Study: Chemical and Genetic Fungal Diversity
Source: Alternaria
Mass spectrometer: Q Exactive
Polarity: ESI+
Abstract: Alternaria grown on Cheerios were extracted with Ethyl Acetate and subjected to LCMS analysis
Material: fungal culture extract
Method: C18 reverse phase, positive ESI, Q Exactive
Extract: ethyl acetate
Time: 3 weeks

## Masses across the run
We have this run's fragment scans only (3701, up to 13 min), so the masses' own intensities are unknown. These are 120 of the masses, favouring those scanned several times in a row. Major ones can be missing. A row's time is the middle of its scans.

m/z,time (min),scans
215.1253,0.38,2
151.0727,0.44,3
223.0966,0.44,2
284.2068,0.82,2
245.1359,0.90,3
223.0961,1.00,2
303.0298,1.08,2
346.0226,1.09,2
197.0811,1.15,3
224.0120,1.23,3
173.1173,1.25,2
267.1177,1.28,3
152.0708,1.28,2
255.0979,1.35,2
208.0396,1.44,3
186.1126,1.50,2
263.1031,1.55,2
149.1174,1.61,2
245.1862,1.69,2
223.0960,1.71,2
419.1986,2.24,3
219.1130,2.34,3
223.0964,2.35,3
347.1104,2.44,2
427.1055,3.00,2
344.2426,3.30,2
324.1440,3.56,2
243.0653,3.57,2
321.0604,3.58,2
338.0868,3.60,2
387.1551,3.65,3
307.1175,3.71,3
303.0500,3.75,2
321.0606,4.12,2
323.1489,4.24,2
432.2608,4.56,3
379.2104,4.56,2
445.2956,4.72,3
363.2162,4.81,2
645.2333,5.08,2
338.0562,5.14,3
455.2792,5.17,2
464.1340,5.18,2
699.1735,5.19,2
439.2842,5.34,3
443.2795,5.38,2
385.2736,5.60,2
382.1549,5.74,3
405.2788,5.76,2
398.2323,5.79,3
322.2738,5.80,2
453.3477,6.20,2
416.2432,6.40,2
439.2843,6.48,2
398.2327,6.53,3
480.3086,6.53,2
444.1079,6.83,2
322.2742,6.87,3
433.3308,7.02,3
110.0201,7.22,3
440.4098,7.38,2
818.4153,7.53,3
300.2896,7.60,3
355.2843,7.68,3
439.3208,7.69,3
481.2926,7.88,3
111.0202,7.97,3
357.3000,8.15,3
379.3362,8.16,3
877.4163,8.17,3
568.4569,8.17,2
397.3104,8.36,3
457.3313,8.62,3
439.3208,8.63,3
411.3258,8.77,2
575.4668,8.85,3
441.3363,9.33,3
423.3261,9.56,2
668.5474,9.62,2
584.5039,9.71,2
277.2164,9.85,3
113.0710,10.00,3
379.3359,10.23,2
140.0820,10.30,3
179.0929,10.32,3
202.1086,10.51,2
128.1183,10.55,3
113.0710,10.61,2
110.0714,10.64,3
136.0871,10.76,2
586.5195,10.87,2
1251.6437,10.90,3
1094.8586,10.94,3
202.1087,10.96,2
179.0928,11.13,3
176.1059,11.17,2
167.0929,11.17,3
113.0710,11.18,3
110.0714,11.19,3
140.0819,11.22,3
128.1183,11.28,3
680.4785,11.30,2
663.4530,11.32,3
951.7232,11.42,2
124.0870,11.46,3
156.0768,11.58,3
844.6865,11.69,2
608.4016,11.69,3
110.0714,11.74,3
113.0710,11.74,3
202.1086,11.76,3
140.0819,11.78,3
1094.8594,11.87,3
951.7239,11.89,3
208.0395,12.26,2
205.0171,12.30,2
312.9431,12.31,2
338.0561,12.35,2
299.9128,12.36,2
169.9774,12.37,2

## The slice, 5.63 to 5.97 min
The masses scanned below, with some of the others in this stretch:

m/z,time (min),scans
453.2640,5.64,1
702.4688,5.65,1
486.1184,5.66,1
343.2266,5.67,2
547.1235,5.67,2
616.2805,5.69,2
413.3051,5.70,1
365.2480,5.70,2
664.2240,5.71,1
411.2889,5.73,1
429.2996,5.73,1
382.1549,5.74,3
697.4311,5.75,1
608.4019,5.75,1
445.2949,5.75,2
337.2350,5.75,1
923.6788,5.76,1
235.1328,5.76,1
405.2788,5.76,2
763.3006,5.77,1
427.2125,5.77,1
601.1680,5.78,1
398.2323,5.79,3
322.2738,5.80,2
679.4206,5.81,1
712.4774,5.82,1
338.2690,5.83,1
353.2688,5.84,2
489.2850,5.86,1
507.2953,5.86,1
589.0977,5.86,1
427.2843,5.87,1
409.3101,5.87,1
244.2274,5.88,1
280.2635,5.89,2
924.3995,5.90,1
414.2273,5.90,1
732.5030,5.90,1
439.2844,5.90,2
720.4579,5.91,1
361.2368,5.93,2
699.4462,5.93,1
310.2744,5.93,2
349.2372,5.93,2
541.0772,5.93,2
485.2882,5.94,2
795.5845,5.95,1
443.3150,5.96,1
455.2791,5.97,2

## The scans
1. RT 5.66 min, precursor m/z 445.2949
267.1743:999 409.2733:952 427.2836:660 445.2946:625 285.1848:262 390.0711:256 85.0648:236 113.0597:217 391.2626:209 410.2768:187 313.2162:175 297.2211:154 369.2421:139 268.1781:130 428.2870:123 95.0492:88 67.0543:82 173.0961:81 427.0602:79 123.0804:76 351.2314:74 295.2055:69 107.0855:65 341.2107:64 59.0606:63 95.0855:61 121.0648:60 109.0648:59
Ion formula C27H41O5+; adduct and structure open.
Peaks: 445.2946 precursor | 427.2836 C27H39O4+ (H2O lost) | 409.2733 C27H37O3+ (2 H2O lost) | 391.2626 C27H35O2+ (3 H2O lost) | 369.2421 C24H33O3+ (C3H8O2 lost) | 351.2314 C24H31O2+ | 341.2107 C22H29O3+ | 313.2162 C21H29O2+ | 297.2211 C21H29O+ | 295.2055 C21H27O+ | 285.1848 C19H25O2+ | 267.1743 C19H23O+ | 173.0961 C12H13O+ | 123.0804 C8H11O+ | 121.0648 C8H9O+ | 113.0597 C6H9O2+ | 109.0648 C7H9O+ | 107.0855 C8H11+ | 95.0855 C7H11+ | 95.0492 C6H7O+ | 85.0648 C5H9O+ | 67.0543 C5H7+

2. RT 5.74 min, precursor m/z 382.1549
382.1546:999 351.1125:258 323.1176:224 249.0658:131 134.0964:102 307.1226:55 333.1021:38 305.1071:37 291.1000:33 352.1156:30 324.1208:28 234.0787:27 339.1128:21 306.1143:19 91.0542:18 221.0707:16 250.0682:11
Tentative: Benzomalvin-A (C24H19N3O2, [M+H]+), CN1C(=O)c2ccccc2-n2c(nc3ccccc3c2=O)C1Cc1ccccc1, or a close isomer. Compound class: Organoheterocyclic compounds > Pyrimidodiazepines.
Peaks: 382.1546 precursor | 351.1125 C23H15N2O2+ (CH5N lost) | 333.1021 C23H13N2O+ | 323.1176 C22H15N2O+ (C2H5NO lost) | 307.1226 C22H15N2+ (C2H5NO2 lost) | 305.1071 C22H13N2+ (C2H7NO2 lost) | 291.1000 C17H13N3O2+• | 249.0658 C15H9N2O2+ | 234.0787 C15H10N2O+• | 221.0707 C14H9N2O+ | 134.0964 C9H12N+

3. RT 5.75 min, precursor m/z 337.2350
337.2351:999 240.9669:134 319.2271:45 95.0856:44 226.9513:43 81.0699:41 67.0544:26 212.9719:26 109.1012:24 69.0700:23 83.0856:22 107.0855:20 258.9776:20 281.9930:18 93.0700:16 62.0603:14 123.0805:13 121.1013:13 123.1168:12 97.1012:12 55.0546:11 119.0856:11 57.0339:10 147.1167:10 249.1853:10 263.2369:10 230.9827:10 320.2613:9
Best ion formula, uncertain: C18H34NaO4+.

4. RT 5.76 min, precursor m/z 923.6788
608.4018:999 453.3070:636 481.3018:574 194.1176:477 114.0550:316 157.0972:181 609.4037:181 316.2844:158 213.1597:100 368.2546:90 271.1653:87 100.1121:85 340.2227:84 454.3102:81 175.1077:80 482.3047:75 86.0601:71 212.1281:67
Fragments with one fitting formula: 157.0972 C7H13N2O2+, 114.0550 C5H8NO2+, 100.1121 C6H14N+, 86.0601 C4H8NO+.

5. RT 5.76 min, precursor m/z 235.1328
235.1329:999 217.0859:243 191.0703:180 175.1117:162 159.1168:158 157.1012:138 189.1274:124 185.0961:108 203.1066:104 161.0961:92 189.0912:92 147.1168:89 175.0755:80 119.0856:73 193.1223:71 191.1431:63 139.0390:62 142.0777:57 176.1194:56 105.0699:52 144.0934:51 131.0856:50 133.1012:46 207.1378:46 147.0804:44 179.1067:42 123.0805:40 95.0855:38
Ion C14H19O3+, likely [M+H]+ of C14H18O3; structure open. Likely class: Pyrans.
Peaks: 235.1329 precursor | 207.1378 C13H19O2+ (CO lost) | 203.1066 C13H15O2+ (CH4O lost) | 193.1223 C12H17O2+ (C2H2O lost) | 191.1431 C13H19O+ (CO2 lost) | 191.0703 C11H11O3+ (C3H8 lost) | 189.1274 C13H17O+ (CH2O2 lost) | 189.0912 C12H13O2+ (C2H6O lost) | 185.0961 C13H13O+ | 179.1067 C11H15O2+ (C3H4O lost) | 176.1194 C12H16O+• | 175.1117 C12H15O+ (C2H4O2 lost) | 175.0755 C11H11O2+ (C3H8O lost) | 161.0961 C11H13O+ (C3H6O2 lost) | 159.1168 C12H15+ (C2H4O3 lost) | 157.1012 C12H13+ (C2H6O3 lost) | 147.1168 C11H15+ (C3H4O3 lost) | 147.0804 C10H11O+ (C4H8O2 lost) | 144.0934 C11H12+• | 142.0777 C11H10+• | 139.0390 C7H7O3+ (C7H12 lost) | 133.1012 C10H13+ | 131.0856 C10H11+ | 123.0805 C8H11O+ | 119.0856 C9H11+ | 105.0699 C8H9+ | 95.0855 C7H11+
Structure candidates for C14H18O3 [M+H]+, most likely first: Phomenin B, CC=C(C)C=C(C)c1cc(OC)c(C)c(=O)o1 (28%) | CC=C(C)C=C(C)c1oc(=O)cc(OC)c1C (14%) | CCC=C(C)C=Cc1cc(OC)c(C)c(=O)o1 (4%) | none of these (54%)

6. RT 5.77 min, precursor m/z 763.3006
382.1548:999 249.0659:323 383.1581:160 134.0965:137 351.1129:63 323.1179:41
Appears at about the same time as scan 2, and the two masses fit one molecule, C24H19N3O2, as [M+H]+ there and [2M+H]+ here. The ion is then C48H39N6O4+.
Peaks: 382.1548 C24H20N3O2+ | 351.1129 C23H15N2O2+ | 323.1179 C22H15N2O+ | 249.0659 C15H9N2O2+ | 134.0965 C9H12N+

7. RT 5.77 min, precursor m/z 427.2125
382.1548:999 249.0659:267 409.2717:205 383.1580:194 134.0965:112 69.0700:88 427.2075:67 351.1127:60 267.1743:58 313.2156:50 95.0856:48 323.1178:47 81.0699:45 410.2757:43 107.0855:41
Best ion formula, uncertain: C25H31O6+. This scan alone may not settle the call. Much of the strong signal is not assigned to this ion.

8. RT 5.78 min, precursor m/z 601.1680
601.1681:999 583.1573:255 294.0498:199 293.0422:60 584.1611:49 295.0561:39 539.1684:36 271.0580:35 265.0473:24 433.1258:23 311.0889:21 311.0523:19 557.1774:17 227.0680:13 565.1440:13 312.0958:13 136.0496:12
Ion C31H30NaO11+, likely [M+Na]+ of C31H30O11; structure open.
Peaks: 601.1681 precursor | 583.1573 C31H28NaO10+ (H2O lost) | 557.1774 C30H30NaO9+ (CO2 lost) | 539.1684 C30H28NaO8+ (CH2O3 lost) | 433.1258 C23H22NaO7+ | 311.0889 C16H16NaO5+ | 311.0523 C15H12NaO6+ | 294.0498 C15H11NaO5+• | 293.0422 C15H10NaO5+ | 271.0580 C13H12NaO5+ | 265.0473 C14H10NaO4+ | 227.0680 C12H12NaO3+

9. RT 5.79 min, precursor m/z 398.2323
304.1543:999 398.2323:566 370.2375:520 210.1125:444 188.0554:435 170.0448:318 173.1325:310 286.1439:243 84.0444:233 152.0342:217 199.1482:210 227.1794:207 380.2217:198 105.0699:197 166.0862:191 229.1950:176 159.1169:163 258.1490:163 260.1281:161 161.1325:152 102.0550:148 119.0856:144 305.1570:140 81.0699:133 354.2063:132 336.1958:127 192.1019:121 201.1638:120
Best ion formula, uncertain: C24H32NO4+.
Peaks: 398.2323 precursor | 380.2217 C24H30NO3+ (H2O lost) | 370.2375 C23H32NO3+ (CO lost) | 354.2063 C22H28NO3+ (C2H4O lost) | 336.1958 C22H26NO2+ (C2H6O2 lost) | 304.1543 C17H22NO4+ (C7H10 lost) | 286.1439 C17H20NO3+ | 260.1281 C15H18NO3+ | 258.1490 C16H20NO2+ | 229.1950 C17H25+ | 227.1794 C17H23+ | 210.1125 C11H16NO3+ | 201.1638 C15H21+ | 199.1482 C15H19+ | 192.1019 C11H14NO2+ | 173.1325 C13H17+ | 170.0448 C7H8NO4+ | 166.0862 C9H12NO2+ | 161.1325 C12H17+ | 159.1169 C12H15+ | 152.0342 C7H6NO3+ | 119.0856 C9H11+ | 105.0699 C8H9+ | 102.0550 C4H8NO2+ | 84.0444 C4H6NO+ | 81.0699 C6H9+

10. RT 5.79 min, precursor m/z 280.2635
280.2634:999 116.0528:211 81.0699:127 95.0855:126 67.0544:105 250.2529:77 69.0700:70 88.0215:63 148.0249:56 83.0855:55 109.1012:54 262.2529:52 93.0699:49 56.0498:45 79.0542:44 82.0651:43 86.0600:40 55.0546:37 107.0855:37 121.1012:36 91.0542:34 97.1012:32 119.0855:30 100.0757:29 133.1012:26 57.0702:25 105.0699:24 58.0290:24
Ion formula C18H34NO+; adduct and structure open.
Peaks: 280.2634 precursor | 262.2529 C18H32N+ (H2O lost) | 250.2529 C17H32N+ (CH2O lost) | 133.1012 C10H13+ | 119.0855 C9H11+ | 109.1012 C8H13+ | 107.0855 C8H11+ | 105.0699 C8H9+ | 100.0757 C5H10NO+ | 97.1012 C7H13+ | 95.0855 C7H11+ | 93.0699 C7H9+ | 91.0542 C7H7+ | 86.0600 C4H8NO+ | 83.0855 C6H11+ | 82.0651 C5H8N+ | 81.0699 C6H9+ | 79.0542 C6H7+ | 69.0700 C5H9+ | 67.0544 C5H7+ | 58.0290 C2H4NO+ | 57.0702 C4H9+ | 56.0498 C3H6N+ | 55.0546 C4H7+

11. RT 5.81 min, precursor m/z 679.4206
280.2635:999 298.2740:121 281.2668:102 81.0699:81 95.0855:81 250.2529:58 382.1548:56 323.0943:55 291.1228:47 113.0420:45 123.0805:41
Fragments with one fitting formula: 95.0855 C7H11+, 81.0699 C6H9+.

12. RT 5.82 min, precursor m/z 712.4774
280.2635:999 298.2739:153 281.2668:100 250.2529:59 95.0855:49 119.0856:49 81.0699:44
Formula candidates: C42H66NO8+, score 0.16; C35H71NO11P+, score 0.12.

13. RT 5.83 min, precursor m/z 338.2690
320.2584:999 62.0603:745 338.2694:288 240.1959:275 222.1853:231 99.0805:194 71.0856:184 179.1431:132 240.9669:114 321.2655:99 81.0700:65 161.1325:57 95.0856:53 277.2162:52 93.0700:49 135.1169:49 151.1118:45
Likely the lipid NAE 18:3;O (C20H35NO3, [M+H]+).
Peaks: 338.2694 precursor | 320.2584 C20H34NO2+ (H2O lost) | 277.2162 C18H29O2+ (C2H7NO lost) | 240.1959 C14H26NO2+ (C6H10O lost) | 222.1853 C14H24NO+ | 179.1431 C12H19O+ | 161.1325 C12H17+ | 151.1118 C10H15O+ | 135.1169 C10H15+ | 99.0805 C6H11O+ | 95.0856 C7H11+ | 93.0700 C7H9+ | 81.0700 C6H9+ | 71.0856 C5H11+ | 62.0603 C2H8NO+

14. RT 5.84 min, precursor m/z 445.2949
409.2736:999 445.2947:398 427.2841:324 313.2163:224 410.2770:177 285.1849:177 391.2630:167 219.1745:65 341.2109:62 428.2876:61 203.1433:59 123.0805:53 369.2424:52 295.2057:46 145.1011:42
Ion formula C27H41O5+; adduct and structure open.
Peaks: 445.2947 precursor | 427.2841 C27H39O4+ (H2O lost) | 409.2736 C27H37O3+ (2 H2O lost) | 391.2630 C27H35O2+ (3 H2O lost) | 369.2424 C24H33O3+ (C3H8O2 lost) | 341.2109 C22H29O3+ | 313.2163 C21H29O2+ | 295.2057 C21H27O+ | 285.1849 C19H25O2+ | 219.1745 C15H23O+ | 203.1433 C14H19O+ | 145.1011 C11H13+ | 123.0805 C8H11O+

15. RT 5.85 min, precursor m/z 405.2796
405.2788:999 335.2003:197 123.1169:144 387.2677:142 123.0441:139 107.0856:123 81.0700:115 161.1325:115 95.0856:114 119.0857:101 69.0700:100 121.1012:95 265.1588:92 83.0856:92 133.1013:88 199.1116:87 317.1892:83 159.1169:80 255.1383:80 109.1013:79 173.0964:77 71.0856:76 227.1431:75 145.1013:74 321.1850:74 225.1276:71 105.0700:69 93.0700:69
Best ion formula, uncertain: C28H37O2+.
Peaks: 405.2788 precursor | 387.2677 C28H35O+ (H2O lost) | 335.2003 C23H27O2+ (C5H10 lost) | 321.1850 C22H25O2+ (C6H12 lost) | 317.1892 C23H25O+ (C5H12O lost) | 265.1588 C19H21O+ | 255.1383 C17H19O2+ | 227.1431 C16H19O+ | 225.1276 C16H17O+ | 199.1116 C14H15O+ | 173.0964 C12H13O+ | 161.1325 C12H17+ | 159.1169 C12H15+ | 145.1013 C11H13+ | 133.1013 C10H13+ | 123.1169 C9H15+ | 123.0441 C7H7O2+ | 119.0857 C9H11+ | 109.1013 C8H13+ | 107.0856 C8H11+ | 105.0700 C8H9+ | 95.0856 C7H11+ | 93.0700 C7H9+ | 83.0856 C6H11+ | 81.0700 C6H9+ | 71.0856 C5H11+ | 69.0700 C5H9+

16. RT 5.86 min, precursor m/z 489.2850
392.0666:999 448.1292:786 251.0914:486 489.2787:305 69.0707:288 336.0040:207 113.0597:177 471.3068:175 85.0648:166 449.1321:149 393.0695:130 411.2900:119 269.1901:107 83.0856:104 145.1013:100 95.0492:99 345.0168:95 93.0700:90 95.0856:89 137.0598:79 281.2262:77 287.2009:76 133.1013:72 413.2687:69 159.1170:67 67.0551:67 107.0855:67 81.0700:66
Best ion formula, uncertain: C28H41O7+. Much of the strong signal is not assigned to this ion.

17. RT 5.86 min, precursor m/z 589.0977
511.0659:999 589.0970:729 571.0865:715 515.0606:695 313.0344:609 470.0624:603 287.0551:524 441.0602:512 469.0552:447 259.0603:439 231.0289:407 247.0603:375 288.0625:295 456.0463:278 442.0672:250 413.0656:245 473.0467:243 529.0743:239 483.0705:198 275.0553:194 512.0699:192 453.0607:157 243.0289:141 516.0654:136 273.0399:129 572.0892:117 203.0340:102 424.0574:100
Ion formula C30H21O13+; adduct and structure open. Likely class: Naphthopyrans.
Peaks: 589.0970 precursor | 571.0865 C30H19O12+ (H2O lost) | 515.0606 C27H15O11+ (C3H6O2 lost) | 511.0659 C28H15O10+ (C2H6O3 lost) | 483.0705 C27H15O9+ | 470.0624 C26H14O9+• | 442.0672 C25H14O8+• | 441.0602 C25H13O8+ | 413.0656 C24H13O7+ | 313.0344 C16H9O7+ | 288.0625 C15H12O6+• | 287.0551 C15H11O6+ | 275.0553 C14H11O6+ | 273.0399 C14H9O6+ | 259.0603 C14H11O5+ | 247.0603 C13H11O5+ | 243.0289 C13H7O5+ | 231.0289 C12H7O5+ | 203.0340 C11H7O4+

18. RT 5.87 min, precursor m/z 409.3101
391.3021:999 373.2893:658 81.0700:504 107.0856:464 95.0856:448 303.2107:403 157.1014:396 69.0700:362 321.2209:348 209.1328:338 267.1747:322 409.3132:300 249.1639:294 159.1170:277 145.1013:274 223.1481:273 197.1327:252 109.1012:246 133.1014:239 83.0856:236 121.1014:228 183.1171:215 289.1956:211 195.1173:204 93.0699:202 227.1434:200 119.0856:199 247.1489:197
Ion formula C28H41O2+; adduct and structure open.
Peaks: 409.3132 precursor | 373.2893 C28H37+ (2 H2O lost) | 321.2209 C23H29O+ (C5H12O lost) | 267.1747 C19H23O+ | 249.1639 C19H21+ | 227.1434 C16H19O+ | 223.1481 C17H19+ | 209.1328 C16H17+ | 197.1327 C15H17+ | 195.1173 C15H15+ | 183.1171 C14H15+ | 159.1170 C12H15+ | 157.1014 C12H13+ | 145.1013 C11H13+ | 133.1014 C10H13+ | 119.0856 C9H11+ | 109.1012 C8H13+ | 107.0856 C8H11+ | 95.0856 C7H11+ | 93.0699 C7H9+ | 83.0856 C6H11+ | 81.0700 C6H9+ | 69.0700 C5H9+

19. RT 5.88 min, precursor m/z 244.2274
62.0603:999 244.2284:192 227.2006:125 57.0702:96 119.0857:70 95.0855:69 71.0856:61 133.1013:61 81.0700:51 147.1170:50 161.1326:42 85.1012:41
NAE 12:0, C14H29NO2, [M+H]+; N-acylethanolamine by its class-specific fragments.
Peaks: 244.2284 precursor | 227.2006 C14H27O2+ (NH3 lost) | 133.1013 C10H13+ | 119.0857 C9H11+ | 95.0855 C7H11+ | 85.1012 C6H13+ | 81.0700 C6H9+ | 71.0856 C5H11+ | 62.0603 C2H8NO+ | 57.0702 C4H9+

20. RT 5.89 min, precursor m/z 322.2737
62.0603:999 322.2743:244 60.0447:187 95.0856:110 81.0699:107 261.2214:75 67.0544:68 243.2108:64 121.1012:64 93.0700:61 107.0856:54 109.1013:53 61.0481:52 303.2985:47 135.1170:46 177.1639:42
A weak lead: NAE 18:3, C20H35NO2, [M+H]+.
Peaks: 322.2743 precursor | 261.2214 C18H29O+ (C2H7NO lost) | 243.2108 C18H27+ | 177.1639 C13H21+ | 135.1170 C10H15+ | 109.1013 C8H13+ | 107.0856 C8H11+ | 95.0856 C7H11+ | 93.0700 C7H9+ | 81.0699 C6H9+ | 67.0544 C5H7+ | 62.0603 C2H8NO+ | 60.0447 C2H6NO+

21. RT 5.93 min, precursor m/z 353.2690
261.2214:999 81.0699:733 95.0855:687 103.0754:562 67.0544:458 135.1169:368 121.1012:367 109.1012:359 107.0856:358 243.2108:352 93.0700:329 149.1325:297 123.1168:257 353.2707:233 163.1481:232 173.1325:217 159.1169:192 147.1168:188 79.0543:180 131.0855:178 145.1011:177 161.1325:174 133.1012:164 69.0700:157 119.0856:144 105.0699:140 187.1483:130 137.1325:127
Lipid MG 18:3 (C21H36O4, [M+H]+); chains and positions are not fixed.
Peaks: 353.2707 precursor | 261.2214 C18H29O+ (C3H8O3 lost) | 243.2108 C18H27+ | 187.1483 C14H19+ | 173.1325 C13H17+ | 163.1481 C12H19+ | 161.1325 C12H17+ | 159.1169 C12H15+ | 149.1325 C11H17+ | 147.1168 C11H15+ | 145.1011 C11H13+ | 137.1325 C10H17+ | 135.1169 C10H15+ | 133.1012 C10H13+ | 131.0855 C10H11+ | 123.1168 C9H15+ | 119.0856 C9H11+ | 109.1012 C8H13+ | 107.0856 C8H11+ | 105.0699 C8H9+ | 103.0754 C5H11O2+ | 95.0855 C7H11+ | 93.0700 C7H9+ | 81.0699 C6H9+ | 79.0543 C6H7+ | 69.0700 C5H9+ | 67.0544 C5H7+

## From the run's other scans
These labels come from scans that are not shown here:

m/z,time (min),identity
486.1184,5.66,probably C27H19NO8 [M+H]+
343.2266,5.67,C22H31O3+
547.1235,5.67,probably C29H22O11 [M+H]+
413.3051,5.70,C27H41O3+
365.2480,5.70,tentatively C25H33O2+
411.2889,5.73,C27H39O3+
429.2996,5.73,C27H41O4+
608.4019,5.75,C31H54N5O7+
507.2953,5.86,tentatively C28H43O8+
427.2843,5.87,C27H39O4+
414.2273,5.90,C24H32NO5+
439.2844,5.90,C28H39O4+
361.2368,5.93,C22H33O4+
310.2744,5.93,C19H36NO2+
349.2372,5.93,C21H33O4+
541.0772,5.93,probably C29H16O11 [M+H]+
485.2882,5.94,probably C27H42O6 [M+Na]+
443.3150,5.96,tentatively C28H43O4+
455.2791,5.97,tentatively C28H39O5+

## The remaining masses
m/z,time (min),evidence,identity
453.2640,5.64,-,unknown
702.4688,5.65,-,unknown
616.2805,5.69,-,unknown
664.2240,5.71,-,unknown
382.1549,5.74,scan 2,"tentatively Benzomalvin-A or an isomer, C24H19N3O2 [M+H]+"
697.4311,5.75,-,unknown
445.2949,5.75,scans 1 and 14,C27H41O5+
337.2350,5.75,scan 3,tentatively C18H34NaO4+
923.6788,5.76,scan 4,unknown
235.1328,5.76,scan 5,probably C14H18O3 [M+H]+
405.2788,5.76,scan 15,tentatively C28H37O2+
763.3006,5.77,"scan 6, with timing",probably [2M+H]+ of the molecule that gives 382.1549 (tentatively Benzomalvin-A or an isomer)
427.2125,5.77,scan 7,tentatively C25H31O6+ (the spectrum may be mixed)
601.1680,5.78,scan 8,probably C31H30O11 [M+Na]+
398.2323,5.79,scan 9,tentatively C24H32NO4+
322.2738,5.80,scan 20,"tentatively NAE 18:3, C20H35NO2 [M+H]+"
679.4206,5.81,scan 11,unknown
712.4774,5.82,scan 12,unknown
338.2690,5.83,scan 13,"likely NAE 18:3;O, C20H35NO3 [M+H]+"
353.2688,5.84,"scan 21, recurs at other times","MG 18:3, C21H36O4 [M+H]+ (perhaps background, or a peak's tail)"
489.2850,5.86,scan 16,tentatively C28H41O7+ (the spectrum may be mixed)
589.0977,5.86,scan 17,C30H21O13+
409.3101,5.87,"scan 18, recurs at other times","C28H41O2+ (perhaps background, or a peak's tail)"
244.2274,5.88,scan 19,"NAE 12:0, C14H29NO2 [M+H]+"
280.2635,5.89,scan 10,C18H34NO+
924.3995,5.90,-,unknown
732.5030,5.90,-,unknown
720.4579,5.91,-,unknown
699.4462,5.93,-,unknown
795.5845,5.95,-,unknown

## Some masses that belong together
- At 5.74 min, 2 masses probably come from one molecule, tentatively Benzomalvin-A or an isomer (C24H19N3O2): 382.1549 [M+H]+ and 763.3006 [2M+H]+.